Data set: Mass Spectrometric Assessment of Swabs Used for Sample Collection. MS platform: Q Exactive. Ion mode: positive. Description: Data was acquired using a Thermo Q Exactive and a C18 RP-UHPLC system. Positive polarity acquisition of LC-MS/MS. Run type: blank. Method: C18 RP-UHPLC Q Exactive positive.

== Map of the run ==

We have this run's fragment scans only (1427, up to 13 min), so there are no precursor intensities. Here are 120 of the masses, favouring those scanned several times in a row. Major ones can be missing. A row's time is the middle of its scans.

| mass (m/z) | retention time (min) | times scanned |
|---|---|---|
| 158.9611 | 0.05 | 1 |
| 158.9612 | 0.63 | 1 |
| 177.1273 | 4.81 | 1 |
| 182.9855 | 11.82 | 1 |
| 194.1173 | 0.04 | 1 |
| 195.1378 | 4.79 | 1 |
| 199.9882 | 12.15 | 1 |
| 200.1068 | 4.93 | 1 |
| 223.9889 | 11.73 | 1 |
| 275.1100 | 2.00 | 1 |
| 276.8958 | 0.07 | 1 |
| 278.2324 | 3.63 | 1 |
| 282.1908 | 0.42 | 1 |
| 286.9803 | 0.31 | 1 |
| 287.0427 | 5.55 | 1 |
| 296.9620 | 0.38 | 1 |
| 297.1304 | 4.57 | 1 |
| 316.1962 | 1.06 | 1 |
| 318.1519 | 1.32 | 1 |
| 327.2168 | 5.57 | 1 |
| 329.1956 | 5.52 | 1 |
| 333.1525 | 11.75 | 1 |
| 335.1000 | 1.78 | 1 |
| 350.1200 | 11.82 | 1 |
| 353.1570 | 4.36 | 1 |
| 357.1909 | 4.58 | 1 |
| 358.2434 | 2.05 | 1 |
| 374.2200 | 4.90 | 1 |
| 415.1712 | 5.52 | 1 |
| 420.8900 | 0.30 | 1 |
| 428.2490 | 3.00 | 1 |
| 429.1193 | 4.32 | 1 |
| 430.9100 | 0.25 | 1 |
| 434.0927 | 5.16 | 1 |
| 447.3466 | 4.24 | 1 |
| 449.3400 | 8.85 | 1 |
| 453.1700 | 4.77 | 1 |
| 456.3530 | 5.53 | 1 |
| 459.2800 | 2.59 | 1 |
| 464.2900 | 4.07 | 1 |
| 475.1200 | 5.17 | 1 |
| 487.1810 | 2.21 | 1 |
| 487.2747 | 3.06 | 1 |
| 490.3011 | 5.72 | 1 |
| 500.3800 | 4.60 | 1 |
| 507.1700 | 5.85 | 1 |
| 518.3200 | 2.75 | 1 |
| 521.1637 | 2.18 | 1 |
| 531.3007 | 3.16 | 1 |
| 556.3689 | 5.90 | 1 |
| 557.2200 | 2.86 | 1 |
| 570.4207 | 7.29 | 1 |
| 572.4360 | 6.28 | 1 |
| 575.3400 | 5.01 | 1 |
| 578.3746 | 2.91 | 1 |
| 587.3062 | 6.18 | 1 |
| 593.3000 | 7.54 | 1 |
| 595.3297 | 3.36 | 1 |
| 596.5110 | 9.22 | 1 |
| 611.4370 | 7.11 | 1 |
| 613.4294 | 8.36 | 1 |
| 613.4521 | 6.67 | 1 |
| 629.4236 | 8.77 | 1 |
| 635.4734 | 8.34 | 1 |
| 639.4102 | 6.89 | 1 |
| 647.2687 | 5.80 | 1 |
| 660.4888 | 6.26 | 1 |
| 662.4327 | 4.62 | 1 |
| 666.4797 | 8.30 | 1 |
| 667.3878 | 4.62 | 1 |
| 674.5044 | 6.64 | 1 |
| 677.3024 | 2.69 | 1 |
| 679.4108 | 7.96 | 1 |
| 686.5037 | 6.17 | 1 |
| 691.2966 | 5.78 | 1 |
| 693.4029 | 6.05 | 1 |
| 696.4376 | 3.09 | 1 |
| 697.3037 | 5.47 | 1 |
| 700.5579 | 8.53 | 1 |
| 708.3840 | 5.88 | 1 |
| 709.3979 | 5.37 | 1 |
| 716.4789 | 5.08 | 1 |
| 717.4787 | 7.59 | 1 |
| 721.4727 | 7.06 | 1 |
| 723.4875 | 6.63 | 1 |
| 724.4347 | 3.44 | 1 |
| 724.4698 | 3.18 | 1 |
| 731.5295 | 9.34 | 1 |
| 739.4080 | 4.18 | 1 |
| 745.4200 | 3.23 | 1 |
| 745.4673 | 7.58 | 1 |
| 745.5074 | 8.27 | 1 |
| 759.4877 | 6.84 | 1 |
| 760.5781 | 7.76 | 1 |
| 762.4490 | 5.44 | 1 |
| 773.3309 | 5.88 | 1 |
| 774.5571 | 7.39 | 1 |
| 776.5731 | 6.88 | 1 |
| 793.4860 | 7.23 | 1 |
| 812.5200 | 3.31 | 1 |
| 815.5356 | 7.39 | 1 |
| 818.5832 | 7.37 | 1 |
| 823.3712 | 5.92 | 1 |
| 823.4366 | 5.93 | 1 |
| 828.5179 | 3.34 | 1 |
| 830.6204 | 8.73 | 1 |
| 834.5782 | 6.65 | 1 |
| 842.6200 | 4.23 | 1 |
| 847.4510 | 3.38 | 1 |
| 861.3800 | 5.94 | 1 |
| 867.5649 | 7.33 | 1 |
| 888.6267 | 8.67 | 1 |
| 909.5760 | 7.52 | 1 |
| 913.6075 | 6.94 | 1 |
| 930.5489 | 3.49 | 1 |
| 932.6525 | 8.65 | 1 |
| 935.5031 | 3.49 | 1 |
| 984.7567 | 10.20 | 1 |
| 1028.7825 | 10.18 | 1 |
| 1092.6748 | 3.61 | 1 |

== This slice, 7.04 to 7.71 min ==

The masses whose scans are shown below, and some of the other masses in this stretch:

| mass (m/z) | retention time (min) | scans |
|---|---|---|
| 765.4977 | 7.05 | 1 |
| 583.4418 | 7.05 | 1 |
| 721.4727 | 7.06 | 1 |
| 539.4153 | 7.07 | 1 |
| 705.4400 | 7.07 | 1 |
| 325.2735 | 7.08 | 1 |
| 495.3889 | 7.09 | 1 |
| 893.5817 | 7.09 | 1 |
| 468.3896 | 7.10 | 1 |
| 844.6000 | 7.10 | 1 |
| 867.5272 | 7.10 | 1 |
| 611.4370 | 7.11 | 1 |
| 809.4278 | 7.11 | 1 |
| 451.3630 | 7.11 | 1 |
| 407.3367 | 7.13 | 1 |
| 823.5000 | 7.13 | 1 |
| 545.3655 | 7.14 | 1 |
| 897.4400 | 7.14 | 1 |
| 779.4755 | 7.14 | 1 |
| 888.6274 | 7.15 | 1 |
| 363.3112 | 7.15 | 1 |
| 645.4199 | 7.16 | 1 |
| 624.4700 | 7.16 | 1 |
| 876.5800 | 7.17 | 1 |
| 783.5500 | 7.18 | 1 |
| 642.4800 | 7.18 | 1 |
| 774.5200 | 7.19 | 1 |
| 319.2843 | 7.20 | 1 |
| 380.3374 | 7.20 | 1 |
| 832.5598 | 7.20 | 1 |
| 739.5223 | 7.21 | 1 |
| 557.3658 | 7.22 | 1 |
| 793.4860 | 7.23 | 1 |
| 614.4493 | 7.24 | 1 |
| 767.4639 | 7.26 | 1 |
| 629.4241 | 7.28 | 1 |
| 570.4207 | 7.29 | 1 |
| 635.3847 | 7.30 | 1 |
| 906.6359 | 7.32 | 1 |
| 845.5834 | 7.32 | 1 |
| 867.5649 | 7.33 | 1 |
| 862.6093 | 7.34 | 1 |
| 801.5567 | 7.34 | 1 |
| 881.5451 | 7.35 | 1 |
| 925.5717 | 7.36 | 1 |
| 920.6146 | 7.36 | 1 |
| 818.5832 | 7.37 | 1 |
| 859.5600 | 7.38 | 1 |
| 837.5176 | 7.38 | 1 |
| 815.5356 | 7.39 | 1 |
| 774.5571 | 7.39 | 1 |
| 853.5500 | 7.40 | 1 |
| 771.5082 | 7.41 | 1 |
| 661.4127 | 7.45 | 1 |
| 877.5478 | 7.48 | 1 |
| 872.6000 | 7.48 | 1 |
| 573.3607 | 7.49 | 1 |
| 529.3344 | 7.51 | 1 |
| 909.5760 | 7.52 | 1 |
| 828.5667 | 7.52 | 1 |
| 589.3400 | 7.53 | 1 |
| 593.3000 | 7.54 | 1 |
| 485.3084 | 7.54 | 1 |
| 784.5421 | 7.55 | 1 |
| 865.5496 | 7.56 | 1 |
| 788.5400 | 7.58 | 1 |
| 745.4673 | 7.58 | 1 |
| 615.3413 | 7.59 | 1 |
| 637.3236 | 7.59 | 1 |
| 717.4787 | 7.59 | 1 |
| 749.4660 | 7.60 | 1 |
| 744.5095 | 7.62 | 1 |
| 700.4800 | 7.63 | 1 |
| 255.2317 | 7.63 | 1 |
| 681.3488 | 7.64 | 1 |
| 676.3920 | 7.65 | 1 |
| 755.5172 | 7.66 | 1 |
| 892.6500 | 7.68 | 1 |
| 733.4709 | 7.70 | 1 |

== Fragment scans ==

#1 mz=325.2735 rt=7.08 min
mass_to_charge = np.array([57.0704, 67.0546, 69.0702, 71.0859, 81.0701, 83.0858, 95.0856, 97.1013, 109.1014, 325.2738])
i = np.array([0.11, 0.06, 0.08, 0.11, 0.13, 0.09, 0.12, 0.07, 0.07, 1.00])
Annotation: Ion formula C20H37O3+; adduct and structure open.
Annotated peaks: m/z 57.0704 C4H9+ | m/z 67.0546 C5H7+ | m/z 69.0702 C5H9+ | m/z 71.0859 C5H11+ | m/z 81.0701 C6H9+ | m/z 83.0858 C6H11+ | m/z 95.0856 C7H11+ | m/z 97.1013 C7H13+ | m/z 109.1014 C8H13+ | m/z 325.2738 C20H37O3+ (precursor)

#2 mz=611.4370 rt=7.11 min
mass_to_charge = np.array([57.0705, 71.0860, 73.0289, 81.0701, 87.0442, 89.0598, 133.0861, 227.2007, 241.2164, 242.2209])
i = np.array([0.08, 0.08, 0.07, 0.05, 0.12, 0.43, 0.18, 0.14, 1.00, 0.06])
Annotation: Ion formula probably C31H63O11+. This ion alone may not settle the call.
Annotated peaks: m/z 57.0705 C4H9+ | m/z 71.0860 C5H11+ | m/z 73.0289 C3H5O2+ | m/z 81.0701 C6H9+ | m/z 87.0442 C4H7O2+ | m/z 89.0598 C4H9O2+ | m/z 227.2007 C14H27O2+ | m/z 241.2164 C15H29O2+

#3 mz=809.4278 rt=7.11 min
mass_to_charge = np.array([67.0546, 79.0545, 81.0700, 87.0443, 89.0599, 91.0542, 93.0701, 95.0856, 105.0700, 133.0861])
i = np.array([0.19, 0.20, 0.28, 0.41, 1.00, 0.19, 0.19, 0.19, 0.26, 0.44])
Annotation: By mass alone: 105.0700 C8H9+, 95.0856 C7H11+, 93.0701 C7H9+, 91.0542 C7H7+, 89.0599 C4H9O2+, 87.0443 C4H7O2+, 81.0700 C6H9+, 79.0545 C6H7+, 67.0546 C5H7+.

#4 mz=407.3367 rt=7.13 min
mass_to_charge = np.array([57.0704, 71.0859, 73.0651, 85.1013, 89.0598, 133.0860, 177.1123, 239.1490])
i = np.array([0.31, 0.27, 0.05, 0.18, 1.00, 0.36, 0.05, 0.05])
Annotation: [M+H]+ of Laureth-5 (C22H46O6); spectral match. CCCCCCCCCCCCOCCOCCOCCOCCOCCO Chain isomers are possible. (Organic oxygen compounds / Organooxygen compounds).
Annotated peaks: m/z 57.0704 C4H9+ | m/z 71.0859 C5H11+ | m/z 73.0651 C4H9O+ | m/z 85.1013 C6H13+ | m/z 239.1490 C10H23O6+ loss of C12H24

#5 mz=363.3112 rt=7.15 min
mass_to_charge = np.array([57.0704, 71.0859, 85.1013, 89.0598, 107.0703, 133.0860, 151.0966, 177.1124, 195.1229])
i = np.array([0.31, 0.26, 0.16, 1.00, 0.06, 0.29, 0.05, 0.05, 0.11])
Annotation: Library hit: 3,6,9,12-Tetraoxatetracosan-1-ol; C20H42O5; [M+H]+; CCCCCCCCCCCCOCCOCCOCCOCCO. Chain isomers are possible.
Annotated peaks: m/z 57.0704 C4H9+ | m/z 71.0859 C5H11+ | m/z 85.1013 C6H13+ | m/z 107.0703 C4H11O3+ | m/z 151.0966 C6H15O4+ | m/z 195.1229 C8H19O5+ loss of C12H24

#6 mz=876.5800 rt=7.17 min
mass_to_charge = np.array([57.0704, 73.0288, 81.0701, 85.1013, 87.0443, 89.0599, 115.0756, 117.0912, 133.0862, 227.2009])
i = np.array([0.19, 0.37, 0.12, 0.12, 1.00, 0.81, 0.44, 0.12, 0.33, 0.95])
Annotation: By mass alone: 89.0599 C4H9O2+, 87.0443 C4H7O2+, 85.1013 C6H13+, 81.0701 C6H9+, 73.0288 C3H5O2+, 57.0704 C4H9+.

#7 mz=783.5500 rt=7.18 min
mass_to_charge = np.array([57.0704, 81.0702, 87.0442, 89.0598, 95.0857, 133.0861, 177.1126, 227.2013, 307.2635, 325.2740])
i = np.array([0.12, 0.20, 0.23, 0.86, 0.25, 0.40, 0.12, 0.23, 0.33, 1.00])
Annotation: By mass alone: 95.0857 C7H11+, 89.0598 C4H9O2+, 87.0442 C4H7O2+, 81.0702 C6H9+, 57.0704 C4H9+.

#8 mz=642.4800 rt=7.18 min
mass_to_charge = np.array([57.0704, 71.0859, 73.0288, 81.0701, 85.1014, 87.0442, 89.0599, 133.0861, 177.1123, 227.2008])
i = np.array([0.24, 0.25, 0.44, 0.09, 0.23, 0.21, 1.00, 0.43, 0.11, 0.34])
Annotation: Ion formula probably C32H68NO11+. This ion alone may not settle the call.
Annotated peaks: m/z 57.0704 C4H9+ | m/z 71.0859 C5H11+ | m/z 73.0288 C3H5O2+ | m/z 81.0701 C6H9+ | m/z 85.1014 C6H13+ | m/z 87.0442 C4H7O2+ | m/z 89.0599 C4H9O2+ | m/z 227.2008 C14H27O2+

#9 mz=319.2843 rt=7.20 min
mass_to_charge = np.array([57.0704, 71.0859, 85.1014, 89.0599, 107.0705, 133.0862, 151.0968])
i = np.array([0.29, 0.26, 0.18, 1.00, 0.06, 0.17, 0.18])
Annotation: Putatively Triethylene Glycol Monododecyl Ether (C18H38O4, [M+H]+): CCCCCCCCCCCCOCCOCCOCCO Chain, branch and double-bond positions are not determined.
Annotated peaks: m/z 57.0704 C4H9+ | m/z 71.0859 C5H11+ | m/z 85.1014 C6H13+ | m/z 107.0705 C4H11O3+ | m/z 151.0968 C6H15O4+ loss of C12H24

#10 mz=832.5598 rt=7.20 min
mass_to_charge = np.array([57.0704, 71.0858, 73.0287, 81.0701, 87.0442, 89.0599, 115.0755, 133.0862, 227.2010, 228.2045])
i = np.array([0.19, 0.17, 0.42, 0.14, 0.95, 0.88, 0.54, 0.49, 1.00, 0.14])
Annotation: C40H82NO16+; most likely C40H78O16 as [M+NH4]+. No structure assigned. Class: Fatty Acyls.
Structure candidates for C40H78O16 [M+NH4]+, most likely first: CCCCCCCCCCCC(=O)OCCOCCOCCOCCOCCOCCOCCOCCOCCOCCOCCOCCOCCOC(C)=O (in silico): 0.14 | CCCCCCCCCCCC(=O)OCCOCCOCCOCCOCCOCCOCCOCCOCCOCCOCCOCCOCCC(=O)OC: 0.03 | not listed: 0.83
Annotated peaks: m/z 57.0704 C4H9+ | m/z 71.0858 C5H11+ | m/z 73.0287 C3H5O2+ | m/z 81.0701 C6H9+ | m/z 87.0442 C4H7O2+ | m/z 89.0599 C4H9O2+ | m/z 115.0755 C6H11O2+ | m/z 227.2010 C14H27O2+

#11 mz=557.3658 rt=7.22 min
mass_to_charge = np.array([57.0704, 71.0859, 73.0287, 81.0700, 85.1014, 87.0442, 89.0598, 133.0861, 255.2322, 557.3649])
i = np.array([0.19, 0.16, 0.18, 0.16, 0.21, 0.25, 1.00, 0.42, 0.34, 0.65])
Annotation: Formula candidates: C30H53O9+ 0.23. By mass alone: 89.0598 C4H9O2+, 87.0442 C4H7O2+, 85.1014 C6H13+, 81.0700 C6H9+, 73.0287 C3H5O2+, 71.0859 C5H11+, 57.0704 C4H9+.

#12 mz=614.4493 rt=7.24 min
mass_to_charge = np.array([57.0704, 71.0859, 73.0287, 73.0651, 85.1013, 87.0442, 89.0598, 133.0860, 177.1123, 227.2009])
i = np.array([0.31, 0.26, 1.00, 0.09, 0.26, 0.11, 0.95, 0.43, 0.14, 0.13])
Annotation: C30H64NO11+ fits the precursor's mass; [M+NH4]+ of C30H60O11. Structure not assigned.
Annotated peaks: m/z 57.0704 C4H9+ | m/z 71.0859 C5H11+ | m/z 73.0287 C3H5O2+ | m/z 73.0651 C4H9O+ | m/z 85.1013 C6H13+ | m/z 87.0442 C4H7O2+ | m/z 89.0598 C4H9O2+ | m/z 227.2009 C14H27O2+

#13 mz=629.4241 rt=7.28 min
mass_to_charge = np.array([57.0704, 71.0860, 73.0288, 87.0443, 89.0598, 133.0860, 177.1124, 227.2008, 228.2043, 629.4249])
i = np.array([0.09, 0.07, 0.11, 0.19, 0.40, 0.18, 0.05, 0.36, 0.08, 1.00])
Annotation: Formula candidates: C34H61O10+ 0.19. By mass alone: 89.0598 C4H9O2+, 87.0443 C4H7O2+, 73.0288 C3H5O2+, 71.0860 C5H11+, 57.0704 C4H9+.

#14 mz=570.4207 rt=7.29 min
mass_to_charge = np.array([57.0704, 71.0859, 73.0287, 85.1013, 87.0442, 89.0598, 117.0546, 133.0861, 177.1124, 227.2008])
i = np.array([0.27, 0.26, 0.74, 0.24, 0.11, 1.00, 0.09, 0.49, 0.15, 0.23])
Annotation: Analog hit: Polidocanol | CCCCCCCCCCCCOCCOCCOCCOCCOCCOCCOCCOCCOCCO | [M+NH4]+ | delta -30.0470 | -C2H6. (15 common, 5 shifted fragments) That gives C28H56O10 ([M+NH4]+). The formula is firmer than the structure.
Annotated peaks: m/z 57.0704 C4H9+ | m/z 71.0859 C5H11+ | m/z 85.1013 C6H13+ | m/z 87.0442 C4H7O2+ | m/z 89.0598 C4H9O2+ | m/z 227.2008 C14H27O2+

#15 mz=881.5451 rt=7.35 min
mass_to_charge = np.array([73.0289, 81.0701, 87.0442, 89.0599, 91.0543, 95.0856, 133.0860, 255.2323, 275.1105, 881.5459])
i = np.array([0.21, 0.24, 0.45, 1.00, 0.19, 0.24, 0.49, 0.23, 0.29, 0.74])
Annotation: By mass alone: 95.0856 C7H11+, 91.0543 C7H7+, 89.0599 C4H9O2+, 87.0442 C4H7O2+, 81.0701 C6H9+, 73.0289 C3H5O2+.

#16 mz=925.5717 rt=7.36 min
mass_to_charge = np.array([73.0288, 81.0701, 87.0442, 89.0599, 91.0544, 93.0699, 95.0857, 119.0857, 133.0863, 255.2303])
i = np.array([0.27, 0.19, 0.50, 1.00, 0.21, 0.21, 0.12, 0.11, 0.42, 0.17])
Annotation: By mass alone: 119.0857 C9H11+, 95.0857 C7H11+, 93.0699 C7H9+, 91.0544 C7H7+, 89.0599 C4H9O2+, 87.0442 C4H7O2+, 81.0701 C6H9+, 73.0288 C3H5O2+.

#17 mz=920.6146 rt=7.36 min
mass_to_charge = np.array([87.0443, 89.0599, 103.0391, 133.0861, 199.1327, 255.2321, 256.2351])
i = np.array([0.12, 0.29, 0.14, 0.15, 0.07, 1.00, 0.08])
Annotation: By mass alone: 103.0391 C4H7O3+, 89.0599 C4H9O2+, 87.0443 C4H7O2+.

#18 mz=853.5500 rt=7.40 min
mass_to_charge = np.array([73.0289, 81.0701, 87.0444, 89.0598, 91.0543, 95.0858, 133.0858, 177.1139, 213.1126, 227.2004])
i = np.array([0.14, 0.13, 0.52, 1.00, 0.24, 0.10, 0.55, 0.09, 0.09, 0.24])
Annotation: By mass alone: 95.0858 C7H11+, 91.0543 C7H7+, 89.0598 C4H9O2+, 87.0444 C4H7O2+, 81.0701 C6H9+, 73.0289 C3H5O2+.

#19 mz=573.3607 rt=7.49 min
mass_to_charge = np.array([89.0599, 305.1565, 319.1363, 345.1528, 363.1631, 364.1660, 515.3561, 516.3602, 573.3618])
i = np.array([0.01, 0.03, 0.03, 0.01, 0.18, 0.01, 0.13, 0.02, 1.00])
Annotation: C28H54NaO10+; most likely C28H54O10 as [M+Na]+. No structure assigned.
Structure candidates for C28H54O10 [M+Na]+, most likely first: CCCCCCCCCCCCCC(=O)OCCOCCOCCOCCOCCOCCOCC(=O)O (in silico): 0.22 | not listed: 0.78
Annotated peaks: m/z 89.0599 C4H9O2+ | m/z 305.1565 C12H26NaO7+ | m/z 319.1363 C12H24NaO8+ | m/z 345.1528 C14H26NaO8+ | m/z 573.3618 C28H54NaO10+ (precursor)

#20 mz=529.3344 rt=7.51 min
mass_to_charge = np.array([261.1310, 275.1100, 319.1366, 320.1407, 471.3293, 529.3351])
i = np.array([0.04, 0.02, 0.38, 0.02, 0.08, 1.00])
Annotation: C26H50NaO9+; most likely C26H50O9 as [M+Na]+. No structure assigned.
Structure candidates for C26H50O9 [M+Na]+, most likely first: CCCCCCCCCCCCCC(=O)OCCOCCOCCOCCOCCOCC(=O)O (in silico): 0.21 | not listed: 0.79
Annotated peaks: m/z 261.1310 C10H22NaO6+ | m/z 275.1100 C10H20NaO7+ | m/z 319.1366 C12H24NaO8+ | m/z 529.3351 C26H50NaO9+ (precursor)

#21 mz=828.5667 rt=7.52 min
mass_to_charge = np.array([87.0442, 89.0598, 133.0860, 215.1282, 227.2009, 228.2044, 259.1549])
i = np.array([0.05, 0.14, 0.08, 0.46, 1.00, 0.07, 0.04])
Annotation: C41H82NO15+; most likely C41H78O15 as [M+NH4]+. No structure assigned.
Structure candidates for C41H78O15 [M+NH4]+, most likely first: CCCCCCCCCCCC(=O)OCCOCCOCCOCCOCCOCCOCCOCCOCCOCCOC(=O)CCCCCCCC(=O)O (in silico): 0.15 | not listed: 0.85
Annotated peaks: m/z 87.0442 C4H7O2+ | m/z 89.0598 C4H9O2+ | m/z 215.1282 C11H19O4+ | m/z 227.2009 C14H27O2+ | m/z 259.1549 C13H23O5+

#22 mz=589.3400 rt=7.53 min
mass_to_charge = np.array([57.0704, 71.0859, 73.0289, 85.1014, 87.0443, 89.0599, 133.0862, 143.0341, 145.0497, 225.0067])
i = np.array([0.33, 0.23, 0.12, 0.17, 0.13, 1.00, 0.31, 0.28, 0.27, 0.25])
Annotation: By mass alone: 89.0599 C4H9O2+, 87.0443 C4H7O2+, 85.1014 C6H13+, 73.0289 C3H5O2+, 71.0859 C5H11+, 57.0704 C4H9+.

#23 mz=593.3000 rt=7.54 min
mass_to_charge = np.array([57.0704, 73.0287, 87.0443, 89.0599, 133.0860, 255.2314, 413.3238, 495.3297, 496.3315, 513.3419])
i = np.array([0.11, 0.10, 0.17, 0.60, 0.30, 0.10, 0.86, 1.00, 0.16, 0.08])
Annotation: By mass alone: 89.0599 C4H9O2+, 87.0443 C4H7O2+, 73.0287 C3H5O2+, 57.0704 C4H9+.

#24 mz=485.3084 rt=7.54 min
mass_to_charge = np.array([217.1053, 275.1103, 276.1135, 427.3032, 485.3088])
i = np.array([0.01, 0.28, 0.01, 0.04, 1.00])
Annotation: C24H46NaO8+; most likely C24H46O8 as [M+Na]+. No structure assigned. Class: Carboxylic acids and derivatives.
Structure candidates for C24H46O8 [M+Na]+, most likely first: CCCCCCCCCCCCCC(=O)OCCOCCOCCOCCOCC(=O)O (in silico): 0.21 | not listed: 0.79
Annotated peaks: m/z 217.1053 C8H18NaO5+ | m/z 275.1103 C10H20NaO7+ | m/z 485.3088 C24H46NaO8+ (precursor)

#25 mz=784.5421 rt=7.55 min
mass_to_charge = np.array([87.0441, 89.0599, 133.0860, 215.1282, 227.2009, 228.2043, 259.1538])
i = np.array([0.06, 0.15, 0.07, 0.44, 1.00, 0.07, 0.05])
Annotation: C39H78NO14+; most likely C39H74O14 as [M+NH4]+. No structure assigned.
Annotated peaks: m/z 87.0441 C4H7O2+ | m/z 89.0599 C4H9O2+ | m/z 215.1282 C11H19O4+ | m/z 227.2009 C14H27O2+ | m/z 259.1538 C13H23O5+

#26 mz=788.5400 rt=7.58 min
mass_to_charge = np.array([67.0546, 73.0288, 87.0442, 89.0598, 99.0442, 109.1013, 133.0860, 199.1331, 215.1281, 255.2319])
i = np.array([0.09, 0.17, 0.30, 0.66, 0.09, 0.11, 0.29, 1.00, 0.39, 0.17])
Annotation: C38H78NO15+; most likely C38H74O15 as [M+NH4]+. No structure assigned.
Annotated peaks: m/z 67.0546 C5H7+ | m/z 73.0288 C3H5O2+ | m/z 87.0442 C4H7O2+ | m/z 89.0598 C4H9O2+ | m/z 99.0442 C5H7O2+ | m/z 109.1013 C8H13+ | m/z 199.1331 C11H19O3+ | m/z 215.1281 C11H19O4+ | m/z 255.2319 C16H31O2+

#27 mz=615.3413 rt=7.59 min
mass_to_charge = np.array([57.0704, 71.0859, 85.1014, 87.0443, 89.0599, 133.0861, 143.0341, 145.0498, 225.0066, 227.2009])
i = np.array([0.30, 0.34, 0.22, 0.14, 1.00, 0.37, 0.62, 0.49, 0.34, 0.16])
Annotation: By mass alone: 89.0599 C4H9O2+, 87.0443 C4H7O2+, 85.1014 C6H13+, 71.0859 C5H11+, 57.0704 C4H9+.

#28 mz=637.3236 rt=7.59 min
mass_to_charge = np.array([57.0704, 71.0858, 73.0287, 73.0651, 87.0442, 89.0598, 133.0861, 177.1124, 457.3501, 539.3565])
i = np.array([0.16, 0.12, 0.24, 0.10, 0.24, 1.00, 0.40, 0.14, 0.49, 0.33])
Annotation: Formula candidates: C30H53O12S+ 0.11. By mass alone: 89.0598 C4H9O2+, 87.0442 C4H7O2+, 73.0287 C3H5O2+, 71.0858 C5H11+, 57.0704 C4H9+.

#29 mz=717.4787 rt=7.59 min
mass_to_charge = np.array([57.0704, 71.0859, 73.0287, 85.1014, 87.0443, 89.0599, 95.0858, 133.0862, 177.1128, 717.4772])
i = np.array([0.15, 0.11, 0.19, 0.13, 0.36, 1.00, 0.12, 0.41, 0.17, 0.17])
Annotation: Formula candidates: C38H69O12+ 0.22. By mass alone: 95.0858 C7H11+, 89.0599 C4H9O2+, 87.0443 C4H7O2+, 85.1014 C6H13+, 73.0287 C3H5O2+, 71.0859 C5H11+, 57.0704 C4H9+.

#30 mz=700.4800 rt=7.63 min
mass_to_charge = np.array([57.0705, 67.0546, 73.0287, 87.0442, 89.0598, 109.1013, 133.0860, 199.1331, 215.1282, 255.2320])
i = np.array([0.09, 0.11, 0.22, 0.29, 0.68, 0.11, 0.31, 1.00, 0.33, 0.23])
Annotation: C34H70NO13+; most likely C34H66O13 as [M+NH4]+. No structure assigned.
Annotated peaks: m/z 57.0705 C4H9+ | m/z 67.0546 C5H7+ | m/z 73.0287 C3H5O2+ | m/z 87.0442 C4H7O2+ | m/z 89.0598 C4H9O2+ | m/z 109.1013 C8H13+ | m/z 199.1331 C11H19O3+ | m/z 215.1282 C11H19O4+ | m/z 255.2320 C16H31O2+

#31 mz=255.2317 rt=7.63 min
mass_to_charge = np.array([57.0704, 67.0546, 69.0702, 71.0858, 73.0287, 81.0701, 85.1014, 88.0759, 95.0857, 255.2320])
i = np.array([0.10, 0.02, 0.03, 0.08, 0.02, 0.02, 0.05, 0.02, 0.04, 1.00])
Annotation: Ion formula C16H31O2+; adduct and structure open.
Structure candidates for C16H32O3 [M+H-H2O]+, most likely first: 2-hydroxyethyl tetradecanoate, CCCCCCCCCCCCCC(=O)OCCO: 0.34 | not listed: 0.66
Annotated peaks: m/z 57.0704 C4H9+ loss of C12H22O2 | m/z 67.0546 C5H7+ loss of C11H24O2 | m/z 69.0702 C5H9+ loss of C11H22O2 | m/z 71.0858 C5H11+ loss of C11H20O2 | m/z 73.0287 C3H5O2+ loss of C13H26 | m/z 81.0701 C6H9+ loss of C10H22O2 | m/z 85.1014 C6H13+ loss of C10H18O2 | m/z 95.0857 C7H11+ loss of C9H20O2 | m/z 255.2320 C16H31O2+ (precursor)

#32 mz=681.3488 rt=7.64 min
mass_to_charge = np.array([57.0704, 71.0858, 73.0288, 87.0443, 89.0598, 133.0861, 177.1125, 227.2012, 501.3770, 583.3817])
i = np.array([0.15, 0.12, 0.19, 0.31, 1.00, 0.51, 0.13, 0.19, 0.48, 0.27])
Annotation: Formula candidates: C36H57O8S2+ 0.13. By mass alone: 89.0598 C4H9O2+, 87.0443 C4H7O2+, 73.0288 C3H5O2+, 71.0858 C5H11+, 57.0704 C4H9+.

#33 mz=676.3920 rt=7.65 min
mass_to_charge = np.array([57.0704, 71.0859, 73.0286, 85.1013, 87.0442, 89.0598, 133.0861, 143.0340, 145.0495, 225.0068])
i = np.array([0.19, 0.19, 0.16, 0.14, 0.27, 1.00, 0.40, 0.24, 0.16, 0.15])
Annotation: Formula candidates: C33H58NO13+ 0.14. By mass alone: 89.0598 C4H9O2+, 87.0442 C4H7O2+, 85.1013 C6H13+, 73.0286 C3H5O2+, 71.0859 C5H11+, 57.0704 C4H9+.

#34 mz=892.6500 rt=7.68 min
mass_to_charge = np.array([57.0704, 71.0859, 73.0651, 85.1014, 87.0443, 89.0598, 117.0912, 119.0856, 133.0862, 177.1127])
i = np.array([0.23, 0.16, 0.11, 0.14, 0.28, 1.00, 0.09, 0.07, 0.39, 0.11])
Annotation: By mass alone: 119.0856 C9H11+, 89.0598 C4H9O2+, 87.0443 C4H7O2+, 85.1014 C6H13+, 71.0859 C5H11+, 57.0704 C4H9+.

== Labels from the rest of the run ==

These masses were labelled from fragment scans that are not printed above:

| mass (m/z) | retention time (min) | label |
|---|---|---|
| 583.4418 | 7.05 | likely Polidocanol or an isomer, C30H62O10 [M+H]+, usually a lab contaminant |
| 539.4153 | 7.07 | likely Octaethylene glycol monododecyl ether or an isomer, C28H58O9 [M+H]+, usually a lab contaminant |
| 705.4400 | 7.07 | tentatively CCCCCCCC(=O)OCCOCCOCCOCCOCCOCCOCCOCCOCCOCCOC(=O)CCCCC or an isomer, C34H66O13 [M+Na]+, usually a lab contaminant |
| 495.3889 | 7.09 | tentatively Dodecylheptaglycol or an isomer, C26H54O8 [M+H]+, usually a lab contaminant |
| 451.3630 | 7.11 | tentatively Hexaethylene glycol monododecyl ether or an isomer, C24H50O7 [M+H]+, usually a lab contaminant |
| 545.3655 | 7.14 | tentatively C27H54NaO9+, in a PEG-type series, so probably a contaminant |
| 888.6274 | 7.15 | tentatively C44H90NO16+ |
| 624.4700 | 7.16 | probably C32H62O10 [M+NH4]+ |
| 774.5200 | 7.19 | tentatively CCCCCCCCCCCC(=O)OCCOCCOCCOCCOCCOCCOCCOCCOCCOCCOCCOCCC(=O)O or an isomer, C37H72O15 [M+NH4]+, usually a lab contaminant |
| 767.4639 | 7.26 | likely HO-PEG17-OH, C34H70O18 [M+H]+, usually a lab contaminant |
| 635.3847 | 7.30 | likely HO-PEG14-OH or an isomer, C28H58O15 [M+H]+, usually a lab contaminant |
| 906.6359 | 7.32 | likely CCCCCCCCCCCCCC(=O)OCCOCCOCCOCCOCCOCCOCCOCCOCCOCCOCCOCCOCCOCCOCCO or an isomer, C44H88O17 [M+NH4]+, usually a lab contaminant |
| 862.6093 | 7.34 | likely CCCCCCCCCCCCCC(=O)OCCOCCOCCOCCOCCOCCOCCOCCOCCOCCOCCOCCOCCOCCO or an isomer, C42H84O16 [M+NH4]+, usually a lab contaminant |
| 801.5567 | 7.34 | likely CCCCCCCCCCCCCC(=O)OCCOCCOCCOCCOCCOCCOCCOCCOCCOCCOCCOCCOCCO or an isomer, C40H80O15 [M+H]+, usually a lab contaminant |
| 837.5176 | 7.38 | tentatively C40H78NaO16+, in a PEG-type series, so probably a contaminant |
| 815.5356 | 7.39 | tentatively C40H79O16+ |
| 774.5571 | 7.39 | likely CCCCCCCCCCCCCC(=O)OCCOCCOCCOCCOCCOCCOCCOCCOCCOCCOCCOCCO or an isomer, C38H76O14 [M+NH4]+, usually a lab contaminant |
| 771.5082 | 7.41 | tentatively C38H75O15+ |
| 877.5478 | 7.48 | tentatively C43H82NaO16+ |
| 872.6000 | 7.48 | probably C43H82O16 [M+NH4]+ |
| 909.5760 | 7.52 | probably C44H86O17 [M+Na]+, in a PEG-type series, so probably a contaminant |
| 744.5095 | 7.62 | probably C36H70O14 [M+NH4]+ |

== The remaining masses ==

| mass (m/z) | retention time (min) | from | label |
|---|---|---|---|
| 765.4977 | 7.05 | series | likely an ethoxylated polymer, one of a series 44.026 Da apart in neutral mass |
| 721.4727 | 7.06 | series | likely an ethoxylated polymer, one of a series 44.026 Da apart in neutral mass |
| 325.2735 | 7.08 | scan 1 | C20H37O3+ |
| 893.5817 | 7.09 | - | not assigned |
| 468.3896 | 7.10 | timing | probably [M+NH4]+ of the molecule that gives 451.3630 (tentatively Hexaethylene glycol monododecyl ether or an isomer), usually a lab contaminant |
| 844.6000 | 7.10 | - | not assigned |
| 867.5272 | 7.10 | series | likely an ethoxylated polymer, one of a series 44.026 Da apart in neutral mass |
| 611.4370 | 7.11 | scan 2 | tentatively C31H63O11+ |
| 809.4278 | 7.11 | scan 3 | not assigned |
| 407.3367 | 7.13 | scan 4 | putatively Laureth-5 or an isomer, C22H46O6 [M+H]+, usually a lab contaminant |
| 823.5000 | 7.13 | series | likely an ethoxylated polymer, one of a series 44.026 Da apart in neutral mass |
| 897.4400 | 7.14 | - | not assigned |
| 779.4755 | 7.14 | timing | probably [M+Na]+ of the molecule that gives 774.5200 (C37H72O15), usually a lab contaminant |
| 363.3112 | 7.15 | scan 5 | putatively 3,6,9,12-Tetraoxatetracosan-1-ol or an isomer, C20H42O5 [M+H]+, usually a lab contaminant |
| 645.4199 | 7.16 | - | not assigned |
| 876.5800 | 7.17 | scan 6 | not assigned |
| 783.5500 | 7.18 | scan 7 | not assigned |
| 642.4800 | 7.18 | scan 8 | tentatively C32H68NO11+ |
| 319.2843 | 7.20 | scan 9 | putatively Triethylene Glycol Monododecyl Ether or an isomer, C18H38O4 [M+H]+, usually a lab contaminant |
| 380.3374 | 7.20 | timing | probably [M+NH4]+ of the molecule that gives 363.3112 (putatively 3,6,9,12-Tetraoxatetracosan-1-ol or an isomer), usually a lab contaminant |
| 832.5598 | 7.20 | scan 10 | probably C40H78O16 [M+NH4]+ |
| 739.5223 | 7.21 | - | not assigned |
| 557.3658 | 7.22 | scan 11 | not assigned |
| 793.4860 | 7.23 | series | likely an ethoxylated polymer, one of a series 44.026 Da apart in neutral mass |
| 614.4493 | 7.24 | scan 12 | probably C30H60O11 [M+NH4]+ |
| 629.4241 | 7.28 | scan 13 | not assigned |
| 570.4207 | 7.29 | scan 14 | probably C28H56O10 [M+NH4]+ |
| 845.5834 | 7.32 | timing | probably [M+H]+ of the molecule that gives 862.6093 (C42H84O16), usually a lab contaminant |
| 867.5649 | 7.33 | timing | probably [M+Na]+ of the molecule that gives 862.6093 (C42H84O16), usually a lab contaminant |
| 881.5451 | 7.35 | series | likely an ethoxylated polymer, one of a series 44.026 Da apart in neutral mass |
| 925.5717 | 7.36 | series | likely an ethoxylated polymer, one of a series 44.026 Da apart in neutral mass |
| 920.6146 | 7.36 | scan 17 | not assigned |
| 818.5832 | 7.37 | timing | probably [M+NH4]+ of the molecule that gives 801.5567 (C40H80O15), usually a lab contaminant |
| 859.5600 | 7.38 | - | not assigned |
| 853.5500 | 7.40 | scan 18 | not assigned |
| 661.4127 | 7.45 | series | likely an ethoxylated polymer, one of a series 44.026 Da apart in neutral mass |
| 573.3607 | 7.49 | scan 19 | probably C28H54O10 [M+Na]+ |
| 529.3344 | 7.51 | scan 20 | probably C26H50O9 [M+Na]+ |
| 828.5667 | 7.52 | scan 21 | probably C41H78O15 [M+NH4]+ |
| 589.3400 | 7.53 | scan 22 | not assigned |
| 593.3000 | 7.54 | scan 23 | not assigned |
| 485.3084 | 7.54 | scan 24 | probably C24H46O8 [M+Na]+ |
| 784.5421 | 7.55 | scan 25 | probably C39H74O14 [M+NH4]+ |
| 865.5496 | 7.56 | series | likely an ethoxylated polymer, one of a series 44.026 Da apart in neutral mass |
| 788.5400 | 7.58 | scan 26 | probably C38H74O15 [M+NH4]+ |
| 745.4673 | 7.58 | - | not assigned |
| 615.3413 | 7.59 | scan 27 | not assigned |
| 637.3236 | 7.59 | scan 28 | not assigned |
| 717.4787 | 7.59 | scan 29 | not assigned |
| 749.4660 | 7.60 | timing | probably [M+Na]+ of the molecule that gives 744.5095 (C36H70O14) |
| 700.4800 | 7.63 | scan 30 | probably C34H66O13 [M+NH4]+ |
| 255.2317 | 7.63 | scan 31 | C16H31O2+ |
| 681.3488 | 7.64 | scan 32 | not assigned |
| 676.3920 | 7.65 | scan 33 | not assigned |
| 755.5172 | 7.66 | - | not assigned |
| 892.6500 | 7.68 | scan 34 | not assigned |
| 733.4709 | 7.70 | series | likely an ethoxylated polymer, one of a series 44.026 Da apart in neutral mass |

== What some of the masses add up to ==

- At 7.11 min, 2 masses probably come from one molecule, tentatively Hexaethylene glycol monododecyl ether or an isomer (C24H50O7), usually a lab contaminant: 451.3630 [M+H]+ and 468.3896 [M+NH4]+.
- At 7.15 min, 2 masses probably come from one molecule, putatively 3,6,9,12-Tetraoxatetracosan-1-ol or an isomer (C20H42O5), usually a lab contaminant: 363.3112 [M+H]+ and 380.3374 [M+NH4]+.
- At 7.19 min, 2 masses probably come from one molecule, tentatively CCCCCCCCCCCC(=O)OCCOCCOCCOCCOCCOCCOCCOCCOCCOCCOCCOCCC(=O)O or an isomer (C37H72O15), usually a lab contaminant: 774.5200 [M+NH4]+ and 779.4755 [M+Na]+.
- At 7.34 min, 3 masses probably come from one molecule, likely CCCCCCCCCCCCCC(=O)OCCOCCOCCOCCOCCOCCOCCOCCOCCOCCOCCOCCOCCOCCO or an isomer (C42H84O16), usually a lab contaminant: 862.6093 [M+NH4]+, 845.5834 [M+H]+ and 867.5649 [M+Na]+.
- At 7.34 min, 2 masses probably come from one molecule, likely CCCCCCCCCCCCCC(=O)OCCOCCOCCOCCOCCOCCOCCOCCOCCOCCOCCOCCOCCO or an isomer (C40H80O15), usually a lab contaminant: 801.5567 [M+H]+ and 818.5832 [M+NH4]+.
- At 7.62 min, 2 masses probably come from one molecule, C36H70O14: 744.5095 [M+NH4]+ and 749.4660 [M+Na]+.